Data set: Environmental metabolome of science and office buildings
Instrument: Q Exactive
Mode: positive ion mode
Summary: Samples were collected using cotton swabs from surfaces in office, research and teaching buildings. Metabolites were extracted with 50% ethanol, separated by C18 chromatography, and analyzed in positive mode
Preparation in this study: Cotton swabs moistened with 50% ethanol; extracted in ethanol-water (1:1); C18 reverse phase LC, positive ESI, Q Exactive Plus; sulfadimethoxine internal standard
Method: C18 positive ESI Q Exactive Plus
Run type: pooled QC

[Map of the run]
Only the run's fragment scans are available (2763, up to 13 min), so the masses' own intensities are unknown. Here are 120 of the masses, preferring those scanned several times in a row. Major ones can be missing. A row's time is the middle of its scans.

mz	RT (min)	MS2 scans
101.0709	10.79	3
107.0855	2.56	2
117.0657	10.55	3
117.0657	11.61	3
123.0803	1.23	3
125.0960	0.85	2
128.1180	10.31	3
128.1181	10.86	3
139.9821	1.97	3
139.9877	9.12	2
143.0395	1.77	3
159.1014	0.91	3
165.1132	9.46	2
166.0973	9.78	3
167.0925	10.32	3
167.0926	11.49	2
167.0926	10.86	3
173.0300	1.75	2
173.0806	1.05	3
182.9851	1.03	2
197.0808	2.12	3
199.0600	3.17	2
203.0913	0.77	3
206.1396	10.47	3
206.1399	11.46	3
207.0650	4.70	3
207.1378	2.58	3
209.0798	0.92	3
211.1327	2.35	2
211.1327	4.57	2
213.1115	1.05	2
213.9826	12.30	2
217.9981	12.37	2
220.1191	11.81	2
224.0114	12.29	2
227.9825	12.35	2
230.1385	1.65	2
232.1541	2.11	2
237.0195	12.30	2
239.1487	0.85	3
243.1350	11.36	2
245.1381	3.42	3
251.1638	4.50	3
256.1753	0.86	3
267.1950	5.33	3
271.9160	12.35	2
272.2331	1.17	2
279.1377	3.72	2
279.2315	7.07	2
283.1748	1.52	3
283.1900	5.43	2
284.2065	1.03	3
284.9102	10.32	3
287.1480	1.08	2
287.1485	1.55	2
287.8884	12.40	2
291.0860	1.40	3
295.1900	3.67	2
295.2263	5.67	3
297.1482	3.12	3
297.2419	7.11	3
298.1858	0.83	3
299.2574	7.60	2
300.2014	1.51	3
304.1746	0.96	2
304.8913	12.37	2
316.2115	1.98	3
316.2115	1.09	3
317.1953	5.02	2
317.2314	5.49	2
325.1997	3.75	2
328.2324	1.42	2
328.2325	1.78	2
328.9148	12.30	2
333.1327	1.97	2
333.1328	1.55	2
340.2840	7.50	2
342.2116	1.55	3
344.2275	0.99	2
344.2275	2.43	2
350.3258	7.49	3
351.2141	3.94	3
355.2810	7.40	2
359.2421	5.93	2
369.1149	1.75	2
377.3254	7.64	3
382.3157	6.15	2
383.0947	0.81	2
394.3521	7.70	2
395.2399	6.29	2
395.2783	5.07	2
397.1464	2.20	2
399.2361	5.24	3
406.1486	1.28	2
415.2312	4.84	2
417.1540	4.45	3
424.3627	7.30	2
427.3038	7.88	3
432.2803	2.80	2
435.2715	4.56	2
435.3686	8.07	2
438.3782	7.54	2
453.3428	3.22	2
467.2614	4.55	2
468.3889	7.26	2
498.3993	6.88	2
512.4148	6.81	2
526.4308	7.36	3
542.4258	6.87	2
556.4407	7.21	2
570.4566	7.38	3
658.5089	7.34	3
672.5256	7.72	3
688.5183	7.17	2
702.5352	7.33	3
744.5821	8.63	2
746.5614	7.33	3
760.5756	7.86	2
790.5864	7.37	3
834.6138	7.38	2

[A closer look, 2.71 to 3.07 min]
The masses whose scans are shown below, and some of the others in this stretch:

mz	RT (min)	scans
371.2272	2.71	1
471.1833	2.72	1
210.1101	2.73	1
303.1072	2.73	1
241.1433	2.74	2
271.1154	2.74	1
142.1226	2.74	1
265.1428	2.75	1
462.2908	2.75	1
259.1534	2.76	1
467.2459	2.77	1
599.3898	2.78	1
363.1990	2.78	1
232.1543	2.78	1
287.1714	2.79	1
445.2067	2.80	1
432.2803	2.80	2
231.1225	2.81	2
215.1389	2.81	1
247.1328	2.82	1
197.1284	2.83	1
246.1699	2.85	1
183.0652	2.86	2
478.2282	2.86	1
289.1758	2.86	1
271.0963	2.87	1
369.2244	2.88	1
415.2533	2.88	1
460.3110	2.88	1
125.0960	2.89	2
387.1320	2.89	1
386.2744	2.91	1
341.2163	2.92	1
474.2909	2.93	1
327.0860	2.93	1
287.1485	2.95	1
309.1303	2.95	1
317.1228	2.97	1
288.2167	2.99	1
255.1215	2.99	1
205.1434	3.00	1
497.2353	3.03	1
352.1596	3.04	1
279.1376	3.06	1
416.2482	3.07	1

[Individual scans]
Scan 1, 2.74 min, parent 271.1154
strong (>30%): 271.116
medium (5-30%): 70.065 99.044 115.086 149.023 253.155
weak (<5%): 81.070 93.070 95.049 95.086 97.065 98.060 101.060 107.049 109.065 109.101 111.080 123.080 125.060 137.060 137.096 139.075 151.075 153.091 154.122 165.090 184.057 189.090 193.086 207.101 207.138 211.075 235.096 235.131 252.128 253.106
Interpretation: Losses from the precursor: H2O to 253.106. Fragments with one fitting formula: 123.080 C8H11O+, 115.086 C5H11N2O+, 111.080 C7H11O+, 109.101 C8H13+, 109.065 C7H9O+, 107.049 C7H7O+, 101.060 C5H9O2+, 99.044 C5H7O2+, 98.060 C5H8NO+, 97.065 C6H9O+, 95.086 C7H11+, 95.049 C6H7O+, 93.070 C7H9+, 81.070 C6H9+, 70.065 C4H8N+. Formula: undetermined. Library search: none.

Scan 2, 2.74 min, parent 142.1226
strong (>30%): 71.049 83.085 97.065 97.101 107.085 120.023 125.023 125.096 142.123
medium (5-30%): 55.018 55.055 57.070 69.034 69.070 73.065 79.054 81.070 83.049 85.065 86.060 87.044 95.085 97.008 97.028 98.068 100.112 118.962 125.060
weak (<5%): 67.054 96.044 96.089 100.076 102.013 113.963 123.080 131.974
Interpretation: The ion is C8H16NO+. Possibly formed in the source. Estimated probability 0.93.
Peak formulas, by exact mass:
  55.018: C3H3O+ (loss of C5H13N)
  55.055: C4H7+ (loss of C4H9NO)
  57.070: C4H9+ (loss of C4H7NO)
  67.054: C5H7+ (loss of C3H9NO)
  69.034: C4H5O+ (loss of C4H11N)
  69.070: C5H9+ (loss of C3H7NO)
  71.049: C4H7O+ (loss of C4H9N)
  73.065: C4H9O+ (loss of C4H7N)
  79.054: C6H7+
  81.070: C6H9+ (loss of C2H7NO)
  83.049: C5H7O+ (loss of C3H9N)
  83.085: C6H11+ (loss of C2H5NO)
  85.065: C5H9O+ (loss of C3H7N)
  86.060: C4H8NO+ (loss of C4H8)
  95.085: C7H11+ (loss of CH5NO)
  97.065: C6H9O+ (loss of C2H7N)
  97.101: C7H13+ (loss of CH3NO)
  100.076: C5H10NO+ (loss of C3H6)
  100.112: C6H14N+ (loss of C2H2O)
  107.085: C8H11+ (loss of H2O + NH3)
  125.096: C8H13O+ (loss of NH3)
  142.123: C8H16NO+ precursor

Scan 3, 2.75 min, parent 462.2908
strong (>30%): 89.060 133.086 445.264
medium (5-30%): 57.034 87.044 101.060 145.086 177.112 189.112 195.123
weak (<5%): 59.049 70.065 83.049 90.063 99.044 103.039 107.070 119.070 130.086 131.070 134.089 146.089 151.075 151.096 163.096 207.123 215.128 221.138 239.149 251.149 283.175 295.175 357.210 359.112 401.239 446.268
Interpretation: C19H44NO11+; most likely C19H40O11 as [M+NH4]+. No structure assigned. Estimated probability 0.96.
Ranked candidates for C19H40O11 [M+NH4]+:
  OCCOCCOCCOCCOCCOCCOCCOCCOCC(O)CO (in silico) 0.08
  OCCOCCOCCOCCOCCOCCOCCOCCOCCOCO 0.03
  not listed 0.89
Peak formulas, by exact mass:
  57.034: C3H5O+
  87.044: C4H7O2+
  89.060: C4H9O2+
  101.060: C5H9O2+
  133.086: C6H13O3+
  145.086: C7H13O3+
  177.112: C8H17O4+
  189.112: C9H17O4+
  195.123: C8H19O5+
  239.149: C10H23O6+
  445.264: C19H41O11+ (loss of NH3)

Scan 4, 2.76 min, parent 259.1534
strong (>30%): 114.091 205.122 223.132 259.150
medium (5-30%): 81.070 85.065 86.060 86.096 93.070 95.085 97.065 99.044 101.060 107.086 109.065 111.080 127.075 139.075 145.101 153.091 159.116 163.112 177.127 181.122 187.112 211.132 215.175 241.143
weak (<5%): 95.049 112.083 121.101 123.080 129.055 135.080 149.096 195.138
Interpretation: Losses from the precursor: H2O to 241.143, 2 H2O to 223.132, 3 H2O to 205.122, CH2O2 + H2O to 195.138. Fragments with one fitting formula: 153.091 C9H13O2+, 139.075 C8H11O2+, 129.055 C6H9O3+, 127.075 C7H11O2+, 123.080 C8H11O+, 121.101 C9H13+, 114.091 C6H12NO+, 111.080 C7H11O+, 109.065 C7H9O+, 107.086 C8H11+, 101.060 C5H9O2+, 99.044 C5H7O2+, 97.065 C6H9O+, 95.085 C7H11+, 95.049 C6H7O+, 93.070 C7H9+, 86.096 C5H12N+, 86.060 C4H8NO+, 85.065 C5H9O+, 81.070 C6H9+. Formula: undetermined. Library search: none.

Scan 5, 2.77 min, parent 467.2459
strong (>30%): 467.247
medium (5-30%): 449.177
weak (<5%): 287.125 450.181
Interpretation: Appears at about the same time as scan 3, and the two masses fit one molecule, C19H40O11, as [M+NH4]+ there and [M+Na]+ here. The ion is then C19H40NaO11+.

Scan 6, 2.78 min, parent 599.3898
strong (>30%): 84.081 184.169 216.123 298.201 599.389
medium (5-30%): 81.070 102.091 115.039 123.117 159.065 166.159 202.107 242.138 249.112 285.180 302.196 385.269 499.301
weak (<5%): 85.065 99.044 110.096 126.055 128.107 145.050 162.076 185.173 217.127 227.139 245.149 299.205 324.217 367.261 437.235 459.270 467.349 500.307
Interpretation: Tentative composition C31H55N2O9+. Estimated probability 0.67.
Peak formulas, by exact mass:
  81.070: C6H9+
  84.081: C5H10N+
  102.091: C5H12NO+
  115.039: C5H7O3+
  123.117: C9H15+
  159.065: C7H11O4+
  162.076: C6H12NO4+
  166.159: C11H20N+
  184.169: C11H22NO+
  202.107: C9H16NO4+
  216.123: C10H18NO4+
  227.139: C11H19N2O3+
  242.138: C12H20NO4+
  245.149: C11H21N2O4+
  249.112: C14H17O4+
  285.180: C14H25N2O4+
  298.201: C16H28NO4+
  302.196: C15H28NO5+
  385.269: C20H37N2O5+
  499.301: C25H43N2O8+ (loss of C6H12O)
  599.389: C31H55N2O9+ precursor

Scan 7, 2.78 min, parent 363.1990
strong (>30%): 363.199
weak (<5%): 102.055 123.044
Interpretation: The ion is C15H32NaO8+. Another ion of the same compound would help confirm this.

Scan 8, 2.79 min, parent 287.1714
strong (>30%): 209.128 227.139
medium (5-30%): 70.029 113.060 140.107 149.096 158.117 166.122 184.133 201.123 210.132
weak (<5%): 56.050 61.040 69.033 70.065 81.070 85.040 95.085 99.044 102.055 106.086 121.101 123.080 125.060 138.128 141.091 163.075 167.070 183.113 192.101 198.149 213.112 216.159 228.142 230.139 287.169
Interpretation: Fragments with one fitting formula: 166.122 C10H16NO+, 158.117 C8H16NO2+, 149.096 C10H13O+, 140.107 C8H14NO+, 113.060 C6H9O2+, 70.029 C3H4NO+. Formula candidates: C12H23N4O4+ 0.32. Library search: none.

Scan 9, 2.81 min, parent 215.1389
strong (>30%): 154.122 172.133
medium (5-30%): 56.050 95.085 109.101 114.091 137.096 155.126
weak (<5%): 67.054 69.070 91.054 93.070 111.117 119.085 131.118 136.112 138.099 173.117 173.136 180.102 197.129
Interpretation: [M+H]+ of C10H18N2O3, probably Dethiobiotin, CC1NC(=O)NC1CCCCCC(=O)O. Estimated probability 0.78.
Ranked candidates for C10H18N2O3 [M+H]+:
  Dethiobiotin, CC1NC(=O)NC1CCCCCC(=O)O 0.78
  not listed 0.22
Peak formulas, by exact mass:
  56.050: C3H6N+ (loss of C7H13NO3)
  67.054: C5H7+ (loss of C5H12N2O3)
  69.070: C5H9+ (loss of C5H10N2O3)
  95.085: C7H11+ (loss of C3H8N2O3)
  109.101: C8H13+ (loss of C2H6N2O3)
  114.091: C6H12NO+ (loss of C4H7NO2)
  137.096: C9H13O+ (loss of CH6N2O2)
  154.122: C9H16NO+ (loss of CH3NO2)
  172.133: C9H18NO2+ (loss of HNCO)
  197.129: C10H17N2O2+ (loss of H2O)

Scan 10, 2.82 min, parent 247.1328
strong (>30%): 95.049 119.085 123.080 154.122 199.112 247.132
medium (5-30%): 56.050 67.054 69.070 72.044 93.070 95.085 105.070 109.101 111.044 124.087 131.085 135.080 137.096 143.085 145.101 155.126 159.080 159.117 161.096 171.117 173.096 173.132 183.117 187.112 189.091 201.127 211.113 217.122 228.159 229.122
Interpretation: The ion is C15H19O3+. Estimated probability 0.99.
Peak formulas, by exact mass:
  67.054: C5H7+ (loss of C10H12O3)
  69.070: C5H9+ (loss of C10H10O3)
  93.070: C7H9+ (loss of C8H10O3)
  95.049: C6H7O+ (loss of C9H12O2)
  95.085: C7H11+ (loss of C8H8O3)
  105.070: C8H9+ (loss of C7H10O3)
  109.101: C8H13+ (loss of C7H6O3)
  111.044: C6H7O2+ (loss of C9H12O)
  119.085: C9H11+ (loss of C6H8O3)
  123.080: C8H11O+ (loss of C7H8O2)
  131.085: C10H11+ (loss of C5H8O3)
  135.080: C9H11O+ (loss of C6H8O2)
  137.096: C9H13O+ (loss of C6H6O2)
  143.085: C11H11+ (loss of C4H8O3)
  145.101: C11H13+ (loss of C4H6O3)
  159.080: C11H11O+ (loss of C4H8O2)
  159.117: C12H15+ (loss of C3H4O3)
  161.096: C11H13O+ (loss of C4H6O2)
  171.117: C13H15+ (loss of C2H4O3)
  173.096: C12H13O+ (loss of C3H6O2)
  173.132: C13H17+ (loss of C2H2O3)
  183.117: C14H15+ (loss of CH2O2 + H2O)
  187.112: C13H15O+ (loss of C2H4O2)
  189.091: C12H13O2+ (loss of C3H6O)
  199.112: C14H15O+ (loss of CH4O2)
  201.127: C14H17O+ (loss of CH2O2)
  217.122: C14H17O2+ (loss of CH2O)
  229.122: C15H17O2+ (loss of H2O)
  247.132: C15H19O3+ precursor

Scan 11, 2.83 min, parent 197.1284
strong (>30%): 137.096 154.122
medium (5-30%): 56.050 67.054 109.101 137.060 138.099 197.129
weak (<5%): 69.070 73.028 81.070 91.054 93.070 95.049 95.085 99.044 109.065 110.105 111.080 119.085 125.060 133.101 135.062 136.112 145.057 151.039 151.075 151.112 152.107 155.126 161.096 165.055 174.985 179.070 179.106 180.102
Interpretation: Appears at about the same time as scan 9, and the two masses fit one molecule, C10H18N2O3, as [M+H]+ there and [M+H-H2O]+ here. The ion is then C10H17N2O2+.
Peak formulas, by exact mass:
  56.050: C3H6N+ (loss of C7H11NO2)
  67.054: C5H7+ (loss of C5H10N2O2)
  109.101: C8H13+ (loss of C2H4N2O2)
  119.085: C9H11+ (loss of CH6N2O2)
  137.060: C8H9O2+ (loss of C2H8N2)
  137.096: C9H13O+ (loss of CH4N2O)
  154.122: C9H16NO+ (loss of HNCO)
  180.102: C10H14NO2+ (loss of NH3)
  197.129: C10H17N2O2+ precursor

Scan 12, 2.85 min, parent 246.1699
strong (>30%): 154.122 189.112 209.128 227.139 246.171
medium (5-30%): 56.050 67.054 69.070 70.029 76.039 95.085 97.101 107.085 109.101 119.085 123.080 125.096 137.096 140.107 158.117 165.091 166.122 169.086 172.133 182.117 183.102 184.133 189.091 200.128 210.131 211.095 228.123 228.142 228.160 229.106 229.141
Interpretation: The ion is C12H24NO4+. Estimated probability 0.99.
Peak formulas, by exact mass:
  56.050: C3H6N+ (loss of C9H18O4)
  67.054: C5H7+ (loss of C7H17NO4)
  69.070: C5H9+ (loss of C7H15NO4)
  70.029: C3H4NO+ (loss of C9H20O3)
  76.039: C2H6NO2+ (loss of C10H18O2)
  95.085: C7H11+ (loss of C5H13NO4)
  97.101: C7H13+ (loss of C5H11NO4)
  107.085: C8H11+
  109.101: C8H13+ (loss of C4H11NO4)
  119.085: C9H11+
  123.080: C8H11O+
  125.096: C8H13O+ (loss of C4H11NO3)
  137.096: C9H13O+
  140.107: C8H14NO+ (loss of C4H10O3)
  154.122: C9H16NO+ (loss of C3H8O3)
  158.117: C8H16NO2+ (loss of C4H8O2)
  165.091: C10H13O2+
  166.122: C10H16NO+
  169.086: C9H13O3+
  172.133: C9H18NO2+ (loss of C3H6O2)
  182.117: C10H16NO2+
  183.102: C10H15O3+
  184.133: C10H18NO2+ (loss of C2H6O2)
  189.112: C9H17O4+ (loss of C3H7N)
  200.128: C10H18NO3+ (loss of C2H6O)
  228.160: C12H22NO3+ (loss of H2O)
  246.171: C12H24NO4+ precursor

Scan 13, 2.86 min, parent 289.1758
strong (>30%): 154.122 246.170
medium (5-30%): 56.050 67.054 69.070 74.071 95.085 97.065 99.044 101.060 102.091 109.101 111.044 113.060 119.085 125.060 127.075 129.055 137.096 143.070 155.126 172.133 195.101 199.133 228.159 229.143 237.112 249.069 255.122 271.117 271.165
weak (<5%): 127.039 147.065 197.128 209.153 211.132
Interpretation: C13H25N2O5+; most likely C13H24N2O5 as [M+H]+. No structure assigned. Estimated probability 0.87.
Peak formulas, by exact mass:
  56.050: C3H6N+
  67.054: C5H7+
  69.070: C5H9+
  95.085: C7H11+ (loss of C6H14N2O5)
  97.065: C6H9O+ (loss of C7H16N2O4)
  99.044: C5H7O2+ (loss of C8H18N2O3)
  101.060: C5H9O2+ (loss of C8H16N2O3)
  102.091: C5H12NO+ (loss of C8H13NO4)
  109.101: C8H13+ (loss of C5H12N2O5)
  111.044: C6H7O2+ (loss of C7H18N2O3)
  113.060: C6H9O2+ (loss of C7H16N2O3)
  119.085: C9H11+
  125.060: C7H9O2+ (loss of C6H16N2O3)
  127.039: C6H7O3+ (loss of C7H18N2O2)
  127.075: C7H11O2+ (loss of C6H14N2O3)
  129.055: C6H9O3+ (loss of C7H16N2O2)
  137.096: C9H13O+ (loss of C4H12N2O4)
  143.070: C7H11O3+ (loss of C6H14N2O2)
  147.065: C6H11O4+ (loss of C7H14N2O)
  154.122: C9H16NO+ (loss of C4H9NO4)
  172.133: C9H18NO2+ (loss of C4H7NO3)
  195.101: C11H15O3+
  197.128: C10H17N2O2+ (loss of C3H8O3)
  199.133: C11H19O3+ (loss of C2H6N2O2)
  211.132: C12H19O3+ (loss of CH6N2O2)
  228.159: C12H22NO3+ (loss of CH3NO2)
  229.143: C12H21O4+ (loss of CH4N2O)
  246.170: C12H24NO4+ (loss of HNCO)
  271.165: C13H23N2O4+ (loss of H2O)

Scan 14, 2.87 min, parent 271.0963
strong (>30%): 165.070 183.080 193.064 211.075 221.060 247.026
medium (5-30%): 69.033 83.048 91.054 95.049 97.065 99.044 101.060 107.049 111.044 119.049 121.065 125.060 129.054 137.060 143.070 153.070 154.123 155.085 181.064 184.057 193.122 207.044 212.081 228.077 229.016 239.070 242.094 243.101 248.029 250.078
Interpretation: C16H15O4+; most likely C16H14O4 as [M+H]+. No structure assigned. Estimated probability 0.89. Likely class: Stilbenes.
Ranked candidates for C16H14O4 [M+H]+:
  COc1cc(C=Cc2ccc(O)c(C=O)c2)ccc1O 0.12
  COc1cc(C=Cc2ccc(O)cc2)cc(C=O)c1O (in silico) 0.05
  not listed 0.83
Peak formulas, by exact mass:
  69.033: C4H5O+
  83.048: C5H7O+ (loss of C11H8O3)
  91.054: C7H7+ (loss of C9H8O4)
  95.049: C6H7O+ (loss of C10H8O3)
  97.065: C6H9O+ (loss of C10H6O3)
  99.044: C5H7O2+ (loss of C11H8O2)
  101.060: C5H9O2+ (loss of C11H6O2)
  107.049: C7H7O+ (loss of C9H8O3)
  111.044: C6H7O2+ (loss of C10H8O2)
  119.049: C8H7O+ (loss of C8H8O3)
  121.065: C8H9O+ (loss of C8H6O3)
  125.060: C7H9O2+ (loss of C9H6O2)
  129.054: C6H9O3+ (loss of C10H6O)
  137.060: C8H9O2+ (loss of C8H6O2)
  153.070: C12H9+ (loss of C4H6O4)
  155.085: C12H11+ (loss of C4H4O4)
  165.070: C13H9+ (loss of C3H6O4)
  181.064: C13H9O+ (loss of C3H6O3)
  183.080: C13H11O+ (loss of C3H4O3)
  193.064: C14H9O+ (loss of C2H6O3)
  211.075: C14H11O2+ (loss of C2H4O2)
  221.060: C15H9O2+
  239.070: C15H11O3+ (loss of CH4O)
  242.094: C15H14O3+•
  243.101: C15H15O3+ (loss of CO)

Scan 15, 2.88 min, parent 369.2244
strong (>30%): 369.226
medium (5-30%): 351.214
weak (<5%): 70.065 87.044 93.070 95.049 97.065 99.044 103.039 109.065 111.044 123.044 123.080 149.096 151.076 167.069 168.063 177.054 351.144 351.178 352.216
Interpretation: C18H34NaO6+; most likely C18H34O6 as [M+Na]+. No structure assigned. Estimated probability 0.88.
Peak formulas, by exact mass:
  87.044: C4H7O2+
  93.070: C7H9+
  95.049: C6H7O+
  97.065: C6H9O+
  99.044: C5H7O2+
  103.039: C4H7O3+
  109.065: C7H9O+
  111.044: C6H7O2+
  123.044: C7H7O2+
  123.080: C8H11O+
  149.096: C10H13O+
  151.076: C9H11O2+
  351.214: C18H32NaO5+ (loss of H2O)
  369.226: C18H34NaO6+ precursor

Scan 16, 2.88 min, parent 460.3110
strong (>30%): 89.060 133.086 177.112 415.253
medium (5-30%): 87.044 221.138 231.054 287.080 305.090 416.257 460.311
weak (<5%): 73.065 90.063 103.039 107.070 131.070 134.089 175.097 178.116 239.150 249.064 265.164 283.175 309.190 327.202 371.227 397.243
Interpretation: Tentatively PEG-10EO, CCOCCOCCOCCOCCOCCOCCOCCOCCOCCO (C20H42O10, [M+NH4]+). Estimated probability 0.54. Likely class: Organooxygen compounds.
Ranked candidates for C20H42O10 [M+NH4]+:
  PEG-10EO, CCOCCOCCOCCOCCOCCOCCOCCOCCOCCO 0.54
  not listed 0.46
Peak formulas, by exact mass:
  87.044: C4H7O2+
  89.060: C4H9O2+
  133.086: C6H13O3+
  177.112: C8H17O4+
  221.138: C10H21O5+
  371.227: C16H35O9+ (loss of C4H11NO)
  415.253: C18H39O10+ (loss of C2H7N)
  460.311: C20H46NO10+ precursor

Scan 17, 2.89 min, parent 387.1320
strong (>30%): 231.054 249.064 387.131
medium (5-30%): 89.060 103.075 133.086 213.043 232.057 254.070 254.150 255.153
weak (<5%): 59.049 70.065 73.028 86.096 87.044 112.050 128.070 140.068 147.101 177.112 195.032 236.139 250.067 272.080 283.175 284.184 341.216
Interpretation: Fragments with one fitting formula: 133.086 C6H13O3+, 103.075 C5H11O2+, 89.060 C4H9O2+. Formula: undetermined. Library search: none.

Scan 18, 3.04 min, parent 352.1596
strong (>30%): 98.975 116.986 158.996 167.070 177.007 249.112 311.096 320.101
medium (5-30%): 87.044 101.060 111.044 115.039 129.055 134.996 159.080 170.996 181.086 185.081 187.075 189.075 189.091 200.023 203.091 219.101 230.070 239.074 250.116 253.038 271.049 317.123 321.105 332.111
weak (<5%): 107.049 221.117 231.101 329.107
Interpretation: The ion is C14H26NO9+. A better scan would help confirm this. Much of the strong signal is not assigned to this ion.

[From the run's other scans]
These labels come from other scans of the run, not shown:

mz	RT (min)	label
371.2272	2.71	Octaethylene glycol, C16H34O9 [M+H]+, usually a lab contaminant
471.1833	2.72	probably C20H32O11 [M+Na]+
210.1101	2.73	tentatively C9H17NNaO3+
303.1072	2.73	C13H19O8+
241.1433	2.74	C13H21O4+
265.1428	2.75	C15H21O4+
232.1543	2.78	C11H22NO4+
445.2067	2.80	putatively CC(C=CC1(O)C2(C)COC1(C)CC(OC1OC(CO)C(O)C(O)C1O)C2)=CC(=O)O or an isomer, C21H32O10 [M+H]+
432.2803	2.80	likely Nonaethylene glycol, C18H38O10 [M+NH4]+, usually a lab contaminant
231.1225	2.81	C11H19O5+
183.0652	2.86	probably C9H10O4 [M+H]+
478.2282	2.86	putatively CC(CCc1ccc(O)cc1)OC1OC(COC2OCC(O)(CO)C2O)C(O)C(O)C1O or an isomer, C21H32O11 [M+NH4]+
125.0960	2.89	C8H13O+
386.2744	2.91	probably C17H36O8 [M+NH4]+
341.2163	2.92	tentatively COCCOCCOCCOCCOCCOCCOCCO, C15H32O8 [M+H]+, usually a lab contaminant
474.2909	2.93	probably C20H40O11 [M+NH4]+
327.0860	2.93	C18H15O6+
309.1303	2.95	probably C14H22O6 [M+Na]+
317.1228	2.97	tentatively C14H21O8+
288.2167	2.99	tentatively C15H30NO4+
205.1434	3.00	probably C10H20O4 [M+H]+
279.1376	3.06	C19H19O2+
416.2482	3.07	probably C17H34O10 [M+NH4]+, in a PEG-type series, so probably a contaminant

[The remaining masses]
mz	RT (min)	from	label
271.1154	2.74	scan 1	unassigned
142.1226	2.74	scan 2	C8H16NO+
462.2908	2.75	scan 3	probably C19H40O11 [M+NH4]+
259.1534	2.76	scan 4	unassigned
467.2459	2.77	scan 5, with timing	probably [M+Na]+ of the molecule that gives 462.2908 (C19H40O11)
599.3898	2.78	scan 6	tentatively C31H55N2O9+
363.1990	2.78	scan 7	probably C15H32NaO8+
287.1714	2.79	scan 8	unassigned
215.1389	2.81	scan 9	likely Dethiobiotin, C10H18N2O3 [M+H]+
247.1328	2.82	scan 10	C15H19O3+
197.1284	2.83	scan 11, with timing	probably [M+H-H2O]+ of the molecule that gives 215.1389 (likely Dethiobiotin)
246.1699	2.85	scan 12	C12H24NO4+
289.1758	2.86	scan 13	probably C13H24N2O5 [M+H]+
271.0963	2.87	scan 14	probably C16H14O4 [M+H]+
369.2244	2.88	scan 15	probably C18H34O6 [M+Na]+
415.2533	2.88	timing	probably [M+H]+ of the molecule that gives 432.2803 (likely Nonaethylene glycol), usually a lab contaminant
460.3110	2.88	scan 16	tentatively PEG-10EO, C20H42O10 [M+NH4]+, usually a lab contaminant
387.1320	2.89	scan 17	unassigned
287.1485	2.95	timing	probably [M+H]+ of the molecule that gives 309.1303 (C14H22O6)
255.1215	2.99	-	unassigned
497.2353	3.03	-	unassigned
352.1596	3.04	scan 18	probably C14H26NO9+ (the spectrum may be mixed)

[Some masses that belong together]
- At 2.75 min, 2 masses probably come from one molecule, C19H40O11: 462.2908 [M+NH4]+ and 467.2459 [M+Na]+.
- At 2.80 min, 2 masses probably come from one molecule, likely Nonaethylene glycol (C18H38O10), usually a lab contaminant: 432.2803 [M+NH4]+ and 415.2533 [M+H]+.
- At 2.81 min, 2 masses probably come from one molecule, likely Dethiobiotin (C10H18N2O3): 215.1389 [M+H]+ and 197.1284 [M+H-H2O]+.
- At 2.95 min, 2 masses probably come from one molecule, C14H22O6: 309.1303 [M+Na]+ and 287.1485 [M+H]+.